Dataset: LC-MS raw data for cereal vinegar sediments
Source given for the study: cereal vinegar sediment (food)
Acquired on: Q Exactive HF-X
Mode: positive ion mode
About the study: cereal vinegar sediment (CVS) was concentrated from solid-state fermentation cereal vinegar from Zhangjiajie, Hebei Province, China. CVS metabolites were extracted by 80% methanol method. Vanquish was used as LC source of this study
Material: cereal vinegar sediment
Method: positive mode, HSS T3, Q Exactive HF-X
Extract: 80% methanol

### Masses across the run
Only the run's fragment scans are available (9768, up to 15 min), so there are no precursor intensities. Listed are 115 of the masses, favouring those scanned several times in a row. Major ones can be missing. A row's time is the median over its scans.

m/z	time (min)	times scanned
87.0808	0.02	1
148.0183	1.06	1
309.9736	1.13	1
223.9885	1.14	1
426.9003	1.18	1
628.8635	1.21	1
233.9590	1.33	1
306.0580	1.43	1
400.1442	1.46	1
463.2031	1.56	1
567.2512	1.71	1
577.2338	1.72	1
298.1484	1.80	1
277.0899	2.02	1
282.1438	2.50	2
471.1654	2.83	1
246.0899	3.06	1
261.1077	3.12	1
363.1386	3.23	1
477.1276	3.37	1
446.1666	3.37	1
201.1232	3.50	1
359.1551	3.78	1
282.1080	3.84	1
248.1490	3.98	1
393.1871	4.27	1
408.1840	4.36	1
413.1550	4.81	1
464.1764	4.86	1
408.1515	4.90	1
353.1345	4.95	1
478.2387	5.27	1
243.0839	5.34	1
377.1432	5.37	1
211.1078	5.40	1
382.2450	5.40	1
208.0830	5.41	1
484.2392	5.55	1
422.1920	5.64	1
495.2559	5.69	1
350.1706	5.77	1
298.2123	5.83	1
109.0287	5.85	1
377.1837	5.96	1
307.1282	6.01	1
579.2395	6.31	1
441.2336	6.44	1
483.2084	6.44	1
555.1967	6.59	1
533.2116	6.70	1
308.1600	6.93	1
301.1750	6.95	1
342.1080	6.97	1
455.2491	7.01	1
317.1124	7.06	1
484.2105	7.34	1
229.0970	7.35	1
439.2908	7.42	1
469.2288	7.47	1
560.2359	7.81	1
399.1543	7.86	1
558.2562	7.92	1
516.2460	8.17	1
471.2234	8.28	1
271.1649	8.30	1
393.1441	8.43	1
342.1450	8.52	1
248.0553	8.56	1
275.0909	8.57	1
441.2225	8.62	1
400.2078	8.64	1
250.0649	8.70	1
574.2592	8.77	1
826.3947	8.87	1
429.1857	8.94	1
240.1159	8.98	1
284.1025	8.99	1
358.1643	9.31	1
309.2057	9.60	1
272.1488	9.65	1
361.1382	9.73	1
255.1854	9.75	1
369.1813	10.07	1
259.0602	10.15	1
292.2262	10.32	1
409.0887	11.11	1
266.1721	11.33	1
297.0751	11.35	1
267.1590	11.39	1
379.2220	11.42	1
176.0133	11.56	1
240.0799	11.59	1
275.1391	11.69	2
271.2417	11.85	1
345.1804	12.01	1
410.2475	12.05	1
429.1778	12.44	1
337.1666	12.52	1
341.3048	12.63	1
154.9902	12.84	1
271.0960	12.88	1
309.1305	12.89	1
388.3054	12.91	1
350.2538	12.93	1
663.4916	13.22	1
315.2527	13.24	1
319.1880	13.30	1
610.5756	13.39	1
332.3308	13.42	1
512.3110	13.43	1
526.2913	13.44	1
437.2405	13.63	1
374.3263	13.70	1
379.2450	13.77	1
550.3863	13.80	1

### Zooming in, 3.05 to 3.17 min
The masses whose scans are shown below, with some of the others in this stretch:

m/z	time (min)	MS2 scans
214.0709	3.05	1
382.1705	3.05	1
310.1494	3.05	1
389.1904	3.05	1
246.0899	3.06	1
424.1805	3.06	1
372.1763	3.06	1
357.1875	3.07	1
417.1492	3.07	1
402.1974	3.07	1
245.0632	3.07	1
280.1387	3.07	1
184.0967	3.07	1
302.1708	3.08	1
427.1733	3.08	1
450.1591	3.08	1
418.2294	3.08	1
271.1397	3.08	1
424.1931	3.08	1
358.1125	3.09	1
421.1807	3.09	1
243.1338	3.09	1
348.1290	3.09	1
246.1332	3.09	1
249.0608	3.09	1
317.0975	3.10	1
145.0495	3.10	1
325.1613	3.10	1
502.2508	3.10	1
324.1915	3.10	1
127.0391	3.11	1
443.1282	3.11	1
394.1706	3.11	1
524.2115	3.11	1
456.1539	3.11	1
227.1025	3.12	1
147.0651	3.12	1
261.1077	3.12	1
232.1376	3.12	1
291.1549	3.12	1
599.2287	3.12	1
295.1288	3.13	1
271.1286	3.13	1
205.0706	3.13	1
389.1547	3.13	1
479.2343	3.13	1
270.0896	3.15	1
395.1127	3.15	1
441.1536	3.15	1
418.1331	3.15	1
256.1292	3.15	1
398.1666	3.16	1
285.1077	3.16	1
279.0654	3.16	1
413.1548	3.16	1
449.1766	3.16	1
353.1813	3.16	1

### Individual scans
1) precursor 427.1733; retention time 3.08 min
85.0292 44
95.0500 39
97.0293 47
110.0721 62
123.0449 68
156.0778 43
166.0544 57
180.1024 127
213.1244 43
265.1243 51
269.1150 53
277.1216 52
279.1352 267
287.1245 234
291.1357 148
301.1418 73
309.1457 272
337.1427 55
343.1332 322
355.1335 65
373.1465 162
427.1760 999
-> Probably not a sample metabolite as such: calcium adduct ion, CaC16H32N2O7Na+.

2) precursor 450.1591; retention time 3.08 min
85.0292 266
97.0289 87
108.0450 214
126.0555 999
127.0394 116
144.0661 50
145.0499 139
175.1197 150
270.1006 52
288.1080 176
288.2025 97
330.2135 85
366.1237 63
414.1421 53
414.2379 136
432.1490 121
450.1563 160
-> Precursor loses C6H10O5 to 288.1080, C12H20O10 to 126.0555. Small ions: 145.0499 C6H9O4+, 127.0394 C6H7O3+, 126.0555 C6H8NO2+, 108.0450 C6H6NO+, 97.0289 C5H5O2+, 85.0292 C4H5O2+. No formula scored well. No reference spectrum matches.

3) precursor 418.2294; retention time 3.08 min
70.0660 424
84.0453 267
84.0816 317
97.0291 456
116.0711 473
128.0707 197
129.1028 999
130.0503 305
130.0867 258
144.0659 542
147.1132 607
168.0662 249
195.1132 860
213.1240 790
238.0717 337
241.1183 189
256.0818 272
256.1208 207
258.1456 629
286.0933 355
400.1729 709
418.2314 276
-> Best ion formula, uncertain: C17H32N5O7+.
Peak assignments:
  70.0660: C4H8N+
  84.0453: C4H6NO+
  84.0816: C5H10N+
  97.0291: C5H5O2+
  116.0711: C5H10NO2+
  128.0707: C6H10NO2+
  129.1028: C6H13N2O+
  130.0503: C5H8NO3+
  130.0867: C6H12NO2+
  144.0659: C6H10NO3+
  147.1132: C6H15N2O2+
  168.0662: C8H10NO3+
  195.1132: C10H15N2O2+
  213.1240: C10H17N2O3+
  241.1183: C9H15N5O3+•
  256.0818: C11H14NO6+
  256.1208: C15H16N2O2+•
  258.1456: C11H20N3O4+
  286.0933: C12H16NO7+
  418.2314: C17H32N5O7+ (precursor)

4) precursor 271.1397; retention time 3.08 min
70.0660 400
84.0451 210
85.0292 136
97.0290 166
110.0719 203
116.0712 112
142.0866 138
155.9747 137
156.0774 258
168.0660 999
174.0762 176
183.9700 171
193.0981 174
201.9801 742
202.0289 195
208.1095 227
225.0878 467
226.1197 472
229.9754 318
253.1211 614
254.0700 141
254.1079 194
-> Precursor loses CH3NO to 226.1197. Small ions: 168.0660 C8H10NO3+, 156.0774 C6H10N3O2+, 142.0866 C7H12NO2+, 116.0712 C5H10NO2+, 110.0719 C5H8N3+, 84.0451 C4H6NO+. Often a marker: 110.0719 (histidine immonium), 84.0451 (glutamate or glutamine fragment); isomers are possible. No formula scored well. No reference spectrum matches.

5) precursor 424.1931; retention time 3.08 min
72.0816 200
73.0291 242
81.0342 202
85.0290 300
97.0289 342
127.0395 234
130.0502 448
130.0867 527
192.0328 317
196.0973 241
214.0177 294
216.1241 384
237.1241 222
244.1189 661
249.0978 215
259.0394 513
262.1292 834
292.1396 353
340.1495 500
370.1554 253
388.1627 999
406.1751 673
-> Small ions: 130.0867 C6H12NO2+, 130.0502 C5H8NO3+, 127.0395 C6H7O3+, 97.0289 C5H5O2+, 85.0290 C4H5O2+, 81.0342 C5H5O+, 73.0291 C3H5O2+. No formula scored well. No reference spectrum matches.

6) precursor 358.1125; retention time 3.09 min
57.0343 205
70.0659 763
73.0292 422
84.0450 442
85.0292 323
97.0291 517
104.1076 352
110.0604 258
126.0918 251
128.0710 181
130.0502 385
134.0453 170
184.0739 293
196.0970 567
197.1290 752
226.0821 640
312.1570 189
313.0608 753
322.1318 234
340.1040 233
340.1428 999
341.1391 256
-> Precursor loses H2O to 340.1040. Small ions: 130.0502 C5H8NO3+, 128.0710 C6H10NO2+, 126.0918 C7H12NO+, 110.0604 C6H8NO+, 104.1076 C5H14NO+, 97.0291 C5H5O2+, 85.0292 C4H5O2+, 84.0450 C4H6NO+, 73.0292 C3H5O2+, 70.0659 C4H8N+. Often a marker: 104.1076 (choline), 84.0450 (glutamate or glutamine fragment), 70.0659 (proline immonium); isomers are possible. No formula scored well. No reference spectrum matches.

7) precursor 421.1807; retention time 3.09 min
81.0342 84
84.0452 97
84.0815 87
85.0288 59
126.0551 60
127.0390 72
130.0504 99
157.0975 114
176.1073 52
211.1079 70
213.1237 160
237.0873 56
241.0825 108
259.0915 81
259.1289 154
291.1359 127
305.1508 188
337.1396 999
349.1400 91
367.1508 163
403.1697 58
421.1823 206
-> Ion C17H29N2O10+, likely [M+H]+ of C17H28N2O10; structure open.

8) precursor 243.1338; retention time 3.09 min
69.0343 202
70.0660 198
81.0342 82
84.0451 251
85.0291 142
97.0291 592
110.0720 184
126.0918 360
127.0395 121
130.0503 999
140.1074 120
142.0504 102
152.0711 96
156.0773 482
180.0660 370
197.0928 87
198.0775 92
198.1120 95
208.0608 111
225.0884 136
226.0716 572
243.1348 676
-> Ion formula C11H19N2O4+; adduct and structure open.
Peak assignments:
  69.0343: C4H5O+
  70.0660: C4H8N+
  81.0342: C5H5O+
  84.0451: C4H6NO+
  85.0291: C4H5O2+
  97.0291: C5H5O2+
  126.0918: C7H12NO+
  127.0395: C6H7O3+
  130.0503: C5H8NO3+
  140.1074: C8H14NO+
  142.0504: C6H8NO3+
  152.0711: C8H10NO2+ (loss of C3H9NO2)
  180.0660: C9H10NO3+
  197.0928: C9H13N2O3+ (loss of C2H6O)
  198.0775: C9H12NO4+ (loss of C2H7N)
  243.1348: C11H19N2O4+ (precursor)

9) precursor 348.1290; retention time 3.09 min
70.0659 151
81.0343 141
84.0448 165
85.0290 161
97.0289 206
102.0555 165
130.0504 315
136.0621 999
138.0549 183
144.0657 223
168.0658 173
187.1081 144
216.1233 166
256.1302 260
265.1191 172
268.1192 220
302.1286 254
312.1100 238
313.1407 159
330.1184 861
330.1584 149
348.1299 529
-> Best ion formula, uncertain: C14H22NO9+. Another ion of the same compound would help confirm this.

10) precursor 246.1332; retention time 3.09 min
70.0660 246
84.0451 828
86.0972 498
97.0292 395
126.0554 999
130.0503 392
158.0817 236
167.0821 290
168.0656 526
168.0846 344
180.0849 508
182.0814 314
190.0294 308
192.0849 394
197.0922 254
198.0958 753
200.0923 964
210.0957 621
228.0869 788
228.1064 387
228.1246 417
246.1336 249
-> Best ion formula, uncertain: C11H20NO5+.
Peak assignments:
  70.0660: C4H8N+
  84.0451: C4H6NO+
  86.0972: C5H12N+
  97.0292: C5H5O2+
  126.0554: C6H8NO2+
  130.0503: C5H8NO3+
  158.0817: C7H12NO3+ (loss of C4H8O2)
  168.0656: C8H10NO3+
  182.0814: C9H12NO3+
  200.0923: C9H14NO4+ (loss of C2H6O)
  228.1246: C11H18NO4+ (loss of H2O)
  246.1336: C11H20NO5+ (precursor)

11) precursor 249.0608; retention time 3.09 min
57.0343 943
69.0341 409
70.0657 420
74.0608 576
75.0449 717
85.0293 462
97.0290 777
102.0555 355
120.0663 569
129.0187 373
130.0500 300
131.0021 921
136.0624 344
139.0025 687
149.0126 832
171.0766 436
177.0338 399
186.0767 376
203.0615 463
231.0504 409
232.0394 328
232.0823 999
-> Precursor loses H2O to 231.0504. Small ions: 171.0766 C7H11N2O3+, 130.0500 C5H8NO3+, 129.0187 C5H5O4+, 102.0555 C4H8NO2+, 97.0290 C5H5O2+, 85.0293 C4H5O2+, 74.0608 C3H8NO+, 70.0657 C4H8N+, 69.0341 C4H5O+, 57.0343 C3H5O+. Often a marker: 70.0657 (proline immonium); isomers are possible. No formula scored well. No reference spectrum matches.

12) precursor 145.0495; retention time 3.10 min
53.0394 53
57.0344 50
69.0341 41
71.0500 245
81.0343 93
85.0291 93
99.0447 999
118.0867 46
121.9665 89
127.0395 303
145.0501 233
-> Ion formula C6H9O4+; adduct and structure open.
Peak assignments:
  53.0394: C4H5+ (loss of C2H4O4)
  57.0344: C3H5O+ (loss of C3H4O3)
  69.0341: C4H5O+ (loss of C2H4O3)
  71.0500: C4H7O+ (loss of C2H2O3)
  81.0343: C5H5O+ (loss of CH2O2 + H2O)
  85.0291: C4H5O2+ (loss of C2H4O2)
  99.0447: C5H7O2+ (loss of CH2O2)
  127.0395: C6H7O3+ (loss of H2O)
  145.0501: C6H9O4+ (precursor)

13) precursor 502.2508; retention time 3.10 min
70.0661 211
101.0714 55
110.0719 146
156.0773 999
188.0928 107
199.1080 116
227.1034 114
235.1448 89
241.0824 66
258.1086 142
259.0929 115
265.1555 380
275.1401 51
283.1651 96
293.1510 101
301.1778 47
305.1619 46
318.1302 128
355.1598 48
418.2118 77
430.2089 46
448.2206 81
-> Ion C21H36N5O9+, likely [M+H]+ of C21H35N5O9; structure open.
Peak assignments:
  70.0661: C4H8N+
  101.0714: C4H9N2O+
  110.0719: C5H8N3+
  156.0773: C6H10N3O2+
  188.0928: C8H14NO4+
  199.1080: C9H15N2O3+
  227.1034: C10H15N2O4+
  235.1448: C13H19N2O2+
  241.0824: C10H13N2O5+
  258.1086: C10H16N3O5+
  259.0929: C10H15N2O6+
  265.1555: C14H21N2O3+
  275.1401: C15H19N2O3+
  293.1510: C15H21N2O4+
  301.1778: C14H25N2O5+
  305.1619: C15H21N4O3+
  318.1302: C12H20N3O7+
  448.2206: C21H30N5O6+ (loss of 3 H2O)

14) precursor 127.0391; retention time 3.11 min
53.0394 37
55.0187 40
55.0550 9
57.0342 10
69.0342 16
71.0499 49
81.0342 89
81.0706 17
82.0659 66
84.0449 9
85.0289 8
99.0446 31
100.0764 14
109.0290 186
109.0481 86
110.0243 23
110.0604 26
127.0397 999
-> Ion formula C6H7O3+; adduct and structure open.
Peak assignments:
  53.0394: C4H5+ (loss of C2H2O3)
  55.0187: C3H3O+ (loss of C3H4O2)
  55.0550: C4H7+ (loss of C2O3)
  57.0342: C3H5O+ (loss of C3H2O2)
  69.0342: C4H5O+ (loss of C2H2O2)
  71.0499: C4H7O+ (loss of C2O2)
  81.0342: C5H5O+ (loss of CH2O2)
  85.0289: C4H5O2+ (loss of C2H2O)
  99.0446: C5H7O2+ (loss of CO)
  109.0290: C6H5O2+ (loss of H2O)
  127.0397: C6H7O3+ (precursor)

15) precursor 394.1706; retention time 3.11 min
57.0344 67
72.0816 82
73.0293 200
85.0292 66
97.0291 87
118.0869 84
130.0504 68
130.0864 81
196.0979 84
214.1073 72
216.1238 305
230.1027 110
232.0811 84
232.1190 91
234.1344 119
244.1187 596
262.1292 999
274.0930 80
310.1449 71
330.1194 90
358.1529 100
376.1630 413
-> Ion formula C16H28NO10+; adduct and structure open.
Peak assignments:
  57.0344: C3H5O+
  72.0816: C4H10N+
  73.0293: C3H5O2+
  85.0292: C4H5O2+
  97.0291: C5H5O2+
  118.0869: C5H12NO2+
  130.0504: C5H8NO3+
  130.0864: C6H12NO2+
  196.0979: C10H14NO3+
  216.1238: C10H18NO4+
  230.1027: C10H16NO5+
  232.1190: C10H18NO5+
  234.1344: C10H20NO5+
  244.1187: C11H18NO5+
  262.1292: C11H20NO6+
  274.0930: C11H16NO7+
  330.1194: C14H20NO8+
  376.1630: C16H26NO9+ (loss of H2O)

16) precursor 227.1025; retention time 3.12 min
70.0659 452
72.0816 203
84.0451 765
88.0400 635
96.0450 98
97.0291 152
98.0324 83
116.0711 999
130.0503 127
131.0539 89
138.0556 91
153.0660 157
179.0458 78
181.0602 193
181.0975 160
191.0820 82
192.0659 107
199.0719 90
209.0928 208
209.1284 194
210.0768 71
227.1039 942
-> Ion formula C10H15N2O4+; adduct and structure open.
Peak assignments:
  70.0659: C4H8N+
  72.0816: C4H10N+
  84.0451: C4H6NO+
  88.0400: C3H6NO2+
  96.0450: C5H6NO+
  97.0291: C5H5O2+
  116.0711: C5H10NO2+
  130.0503: C5H8NO3+ (loss of C5H7NO)
  138.0556: C7H8NO2+ (loss of C3H7NO2)
  153.0660: C7H9N2O2+ (loss of C3H6O2)
  179.0458: C8H7N2O3+
  181.0975: C9H13N2O2+ (loss of CH2O2)
  191.0820: C10H11N2O2+ (loss of 2 H2O)
  192.0659: C10H10NO3+ (loss of H2O + NH3)
  199.0719: C8H11N2O4+ (loss of C2H4)
  209.0928: C10H13N2O3+ (loss of H2O)
  210.0768: C10H12NO4+ (loss of NH3)
  227.1039: C10H15N2O4+ (precursor)

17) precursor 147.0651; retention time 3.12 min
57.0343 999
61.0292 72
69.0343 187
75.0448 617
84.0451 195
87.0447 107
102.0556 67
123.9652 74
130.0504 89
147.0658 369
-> Ion formula C6H11O4+; adduct and structure open.
Peak assignments:
  57.0343: C3H5O+ (loss of C3H6O3)
  61.0292: C2H5O2+ (loss of C4H6O2)
  69.0343: C4H5O+ (loss of C2H6O3)
  75.0448: C3H7O2+ (loss of C3H4O2)
  87.0447: C4H7O2+ (loss of C2H4O2)
  147.0658: C6H11O4+ (precursor)

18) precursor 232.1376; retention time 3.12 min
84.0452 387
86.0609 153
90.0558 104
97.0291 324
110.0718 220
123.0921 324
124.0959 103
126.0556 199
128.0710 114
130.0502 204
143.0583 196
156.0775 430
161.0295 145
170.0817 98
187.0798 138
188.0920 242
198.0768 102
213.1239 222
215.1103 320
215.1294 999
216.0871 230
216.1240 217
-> Precursor loses C2H7N to 187.0798. Small ions: 128.0710 C6H10NO2+, 90.0558 C3H8NO2+, 86.0609 C4H8NO+, 84.0452 C4H6NO+. Often a marker: 84.0452 (glutamate or glutamine fragment); isomers are possible. No formula scored well. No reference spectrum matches.

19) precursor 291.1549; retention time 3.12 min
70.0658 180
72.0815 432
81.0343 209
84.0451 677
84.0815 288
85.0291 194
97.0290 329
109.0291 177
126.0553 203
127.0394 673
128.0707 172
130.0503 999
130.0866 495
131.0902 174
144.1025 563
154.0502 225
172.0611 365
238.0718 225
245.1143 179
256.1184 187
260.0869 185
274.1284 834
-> Ion formula C12H23N2O6+; adduct and structure open.
Peak assignments:
  70.0658: C4H8N+
  72.0815: C4H10N+
  81.0343: C5H5O+
  84.0451: C4H6NO+
  84.0815: C5H10N+
  85.0291: C4H5O2+
  97.0290: C5H5O2+
  109.0291: C6H5O2+
  126.0553: C6H8NO2+
  127.0394: C6H7O3+
  128.0707: C6H10NO2+
  130.0503: C5H8NO3+
  130.0866: C6H12NO2+
  144.1025: C7H14NO2+
  154.0502: C7H8NO3+
  172.0611: C7H10NO4+
  245.1143: C10H17N2O5+ (loss of C2H6O)
  256.1184: C12H18NO5+ (loss of H2O + NH3)

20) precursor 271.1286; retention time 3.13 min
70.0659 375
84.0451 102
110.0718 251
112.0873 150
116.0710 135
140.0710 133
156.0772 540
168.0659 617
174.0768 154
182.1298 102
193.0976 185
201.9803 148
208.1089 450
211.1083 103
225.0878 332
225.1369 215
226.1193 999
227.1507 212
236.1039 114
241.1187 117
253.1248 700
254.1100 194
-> Precursor loses CH2O to 241.1187, C2H6O to 225.0878, C2H4O2 to 211.1083. Small ions: 174.0768 C7H12NO4+, 168.0659 C8H10NO3+, 140.0710 C7H10NO2+, 116.0710 C5H10NO2+, 112.0873 C5H10N3+, 110.0718 C5H8N3+, 84.0451 C4H6NO+, 70.0659 C4H8N+. Often a marker: 110.0718 (histidine immonium), 70.0659 (proline immonium); isomers are possible. No formula scored well. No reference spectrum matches.

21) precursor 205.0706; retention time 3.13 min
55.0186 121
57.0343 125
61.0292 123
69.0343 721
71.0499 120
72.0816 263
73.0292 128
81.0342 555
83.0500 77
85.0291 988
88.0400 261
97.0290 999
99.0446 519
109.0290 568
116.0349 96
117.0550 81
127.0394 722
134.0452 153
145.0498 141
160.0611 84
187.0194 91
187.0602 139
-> Ion formula C8H13O6+; adduct and structure open.
Peak assignments:
  55.0186: C3H3O+
  57.0343: C3H5O+
  61.0292: C2H5O2+
  69.0343: C4H5O+
  71.0499: C4H7O+
  73.0292: C3H5O2+
  81.0342: C5H5O+
  83.0500: C5H7O+
  85.0291: C4H5O2+
  97.0290: C5H5O2+
  99.0446: C5H7O2+
  109.0290: C6H5O2+
  117.0550: C5H9O3+ (loss of C3H4O3)
  127.0394: C6H7O3+ (loss of C2H6O3)
  145.0498: C6H9O4+ (loss of C2H4O2)
  187.0602: C8H11O5+ (loss of H2O)

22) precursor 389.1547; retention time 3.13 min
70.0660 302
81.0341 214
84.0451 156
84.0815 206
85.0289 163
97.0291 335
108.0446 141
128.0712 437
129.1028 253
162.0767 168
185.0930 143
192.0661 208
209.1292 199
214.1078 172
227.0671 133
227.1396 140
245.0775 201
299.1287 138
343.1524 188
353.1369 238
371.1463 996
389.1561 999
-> Best ion formula, uncertain: C16H25N2O9+.
Peak assignments:
  70.0660: C4H8N+
  81.0341: C5H5O+
  84.0451: C4H6NO+
  84.0815: C5H10N+
  85.0289: C4H5O2+
  97.0291: C5H5O2+
  108.0446: C6H6NO+
  128.0712: C6H10NO2+
  129.1028: C6H13N2O+
  162.0767: C6H12NO4+
  185.0930: C8H13N2O3+
  192.0661: C10H10NO3+
  209.1292: C11H17N2O2+
  214.1078: C10H16NO4+
  227.0671: C9H11N2O5+
  227.1396: C11H19N2O3+
  245.0775: C9H13N2O6+
  343.1524: C15H23N2O7+ (loss of CH2O2)
  353.1369: C16H21N2O7+ (loss of 2 H2O)
  371.1463: C16H23N2O8+ (loss of H2O)
  389.1561: C16H25N2O9+ (precursor)

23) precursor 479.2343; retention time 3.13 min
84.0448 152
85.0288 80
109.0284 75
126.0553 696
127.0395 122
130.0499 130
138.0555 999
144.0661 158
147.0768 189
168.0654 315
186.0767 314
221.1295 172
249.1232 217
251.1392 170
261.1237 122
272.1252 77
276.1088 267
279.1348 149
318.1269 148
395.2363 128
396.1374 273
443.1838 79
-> Best ion formula, uncertain: C19H35N4O10+.
Peak assignments:
  84.0448: C4H6NO+
  85.0288: C4H5O2+
  109.0284: C6H5O2+
  126.0553: C6H8NO2+
  127.0395: C6H7O3+
  130.0499: C5H8NO3+
  138.0555: C7H8NO2+
  144.0661: C6H10NO3+
  147.0768: C5H11N2O3+
  168.0654: C8H10NO3+
  186.0767: C8H12NO4+
  221.1295: C12H17N2O2+
  251.1392: C13H19N2O3+
  261.1237: C14H17N2O3+
  272.1252: C11H18N3O5+
  276.1088: C11H18NO7+

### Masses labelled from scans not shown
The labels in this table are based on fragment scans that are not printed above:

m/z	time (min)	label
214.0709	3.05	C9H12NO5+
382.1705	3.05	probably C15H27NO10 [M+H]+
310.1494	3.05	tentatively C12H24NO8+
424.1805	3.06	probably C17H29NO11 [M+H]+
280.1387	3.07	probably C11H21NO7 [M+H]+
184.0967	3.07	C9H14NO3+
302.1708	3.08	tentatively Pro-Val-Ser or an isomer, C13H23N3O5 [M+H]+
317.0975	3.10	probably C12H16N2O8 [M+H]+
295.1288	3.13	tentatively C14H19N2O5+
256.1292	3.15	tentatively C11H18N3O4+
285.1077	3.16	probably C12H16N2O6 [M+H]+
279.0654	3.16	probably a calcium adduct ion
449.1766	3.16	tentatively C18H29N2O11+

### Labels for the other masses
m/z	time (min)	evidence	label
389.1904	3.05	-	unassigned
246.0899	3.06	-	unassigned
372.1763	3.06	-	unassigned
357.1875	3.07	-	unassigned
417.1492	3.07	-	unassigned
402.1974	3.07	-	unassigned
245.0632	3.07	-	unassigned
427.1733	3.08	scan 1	probably a calcium adduct ion
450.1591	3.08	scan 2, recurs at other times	unassigned (perhaps background, or a peak's tail)
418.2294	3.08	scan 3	tentatively C17H32N5O7+
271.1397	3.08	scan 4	unassigned
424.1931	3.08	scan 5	unassigned
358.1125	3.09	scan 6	unassigned
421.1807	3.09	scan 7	probably C17H28N2O10 [M+H]+
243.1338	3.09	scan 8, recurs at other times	C11H19N2O4+ (perhaps background, or a peak's tail)
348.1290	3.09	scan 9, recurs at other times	tentatively C14H22NO9+ (perhaps background, or a peak's tail)
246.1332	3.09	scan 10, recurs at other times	tentatively C11H20NO5+ (perhaps background, or a peak's tail)
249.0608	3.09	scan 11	unassigned
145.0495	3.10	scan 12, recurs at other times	C6H9O4+ (perhaps background, or a peak's tail)
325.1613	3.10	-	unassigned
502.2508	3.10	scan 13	probably C21H35N5O9 [M+H]+
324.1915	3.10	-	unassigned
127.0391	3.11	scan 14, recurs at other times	C6H7O3+ (perhaps background, or a peak's tail)
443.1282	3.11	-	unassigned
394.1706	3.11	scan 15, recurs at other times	C16H28NO10+ (perhaps background, or a peak's tail)
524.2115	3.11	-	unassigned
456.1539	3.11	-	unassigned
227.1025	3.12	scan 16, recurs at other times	C10H15N2O4+ (perhaps background, or a peak's tail)
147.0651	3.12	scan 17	C6H11O4+
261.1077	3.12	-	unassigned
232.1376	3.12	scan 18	unassigned
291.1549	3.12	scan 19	C12H23N2O6+
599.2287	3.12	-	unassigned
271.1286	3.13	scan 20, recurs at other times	unassigned (perhaps background, or a peak's tail)
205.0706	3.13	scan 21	C8H13O6+
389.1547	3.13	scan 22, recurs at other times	tentatively C16H25N2O9+ (perhaps background, or a peak's tail)
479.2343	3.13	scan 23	tentatively C19H35N4O10+
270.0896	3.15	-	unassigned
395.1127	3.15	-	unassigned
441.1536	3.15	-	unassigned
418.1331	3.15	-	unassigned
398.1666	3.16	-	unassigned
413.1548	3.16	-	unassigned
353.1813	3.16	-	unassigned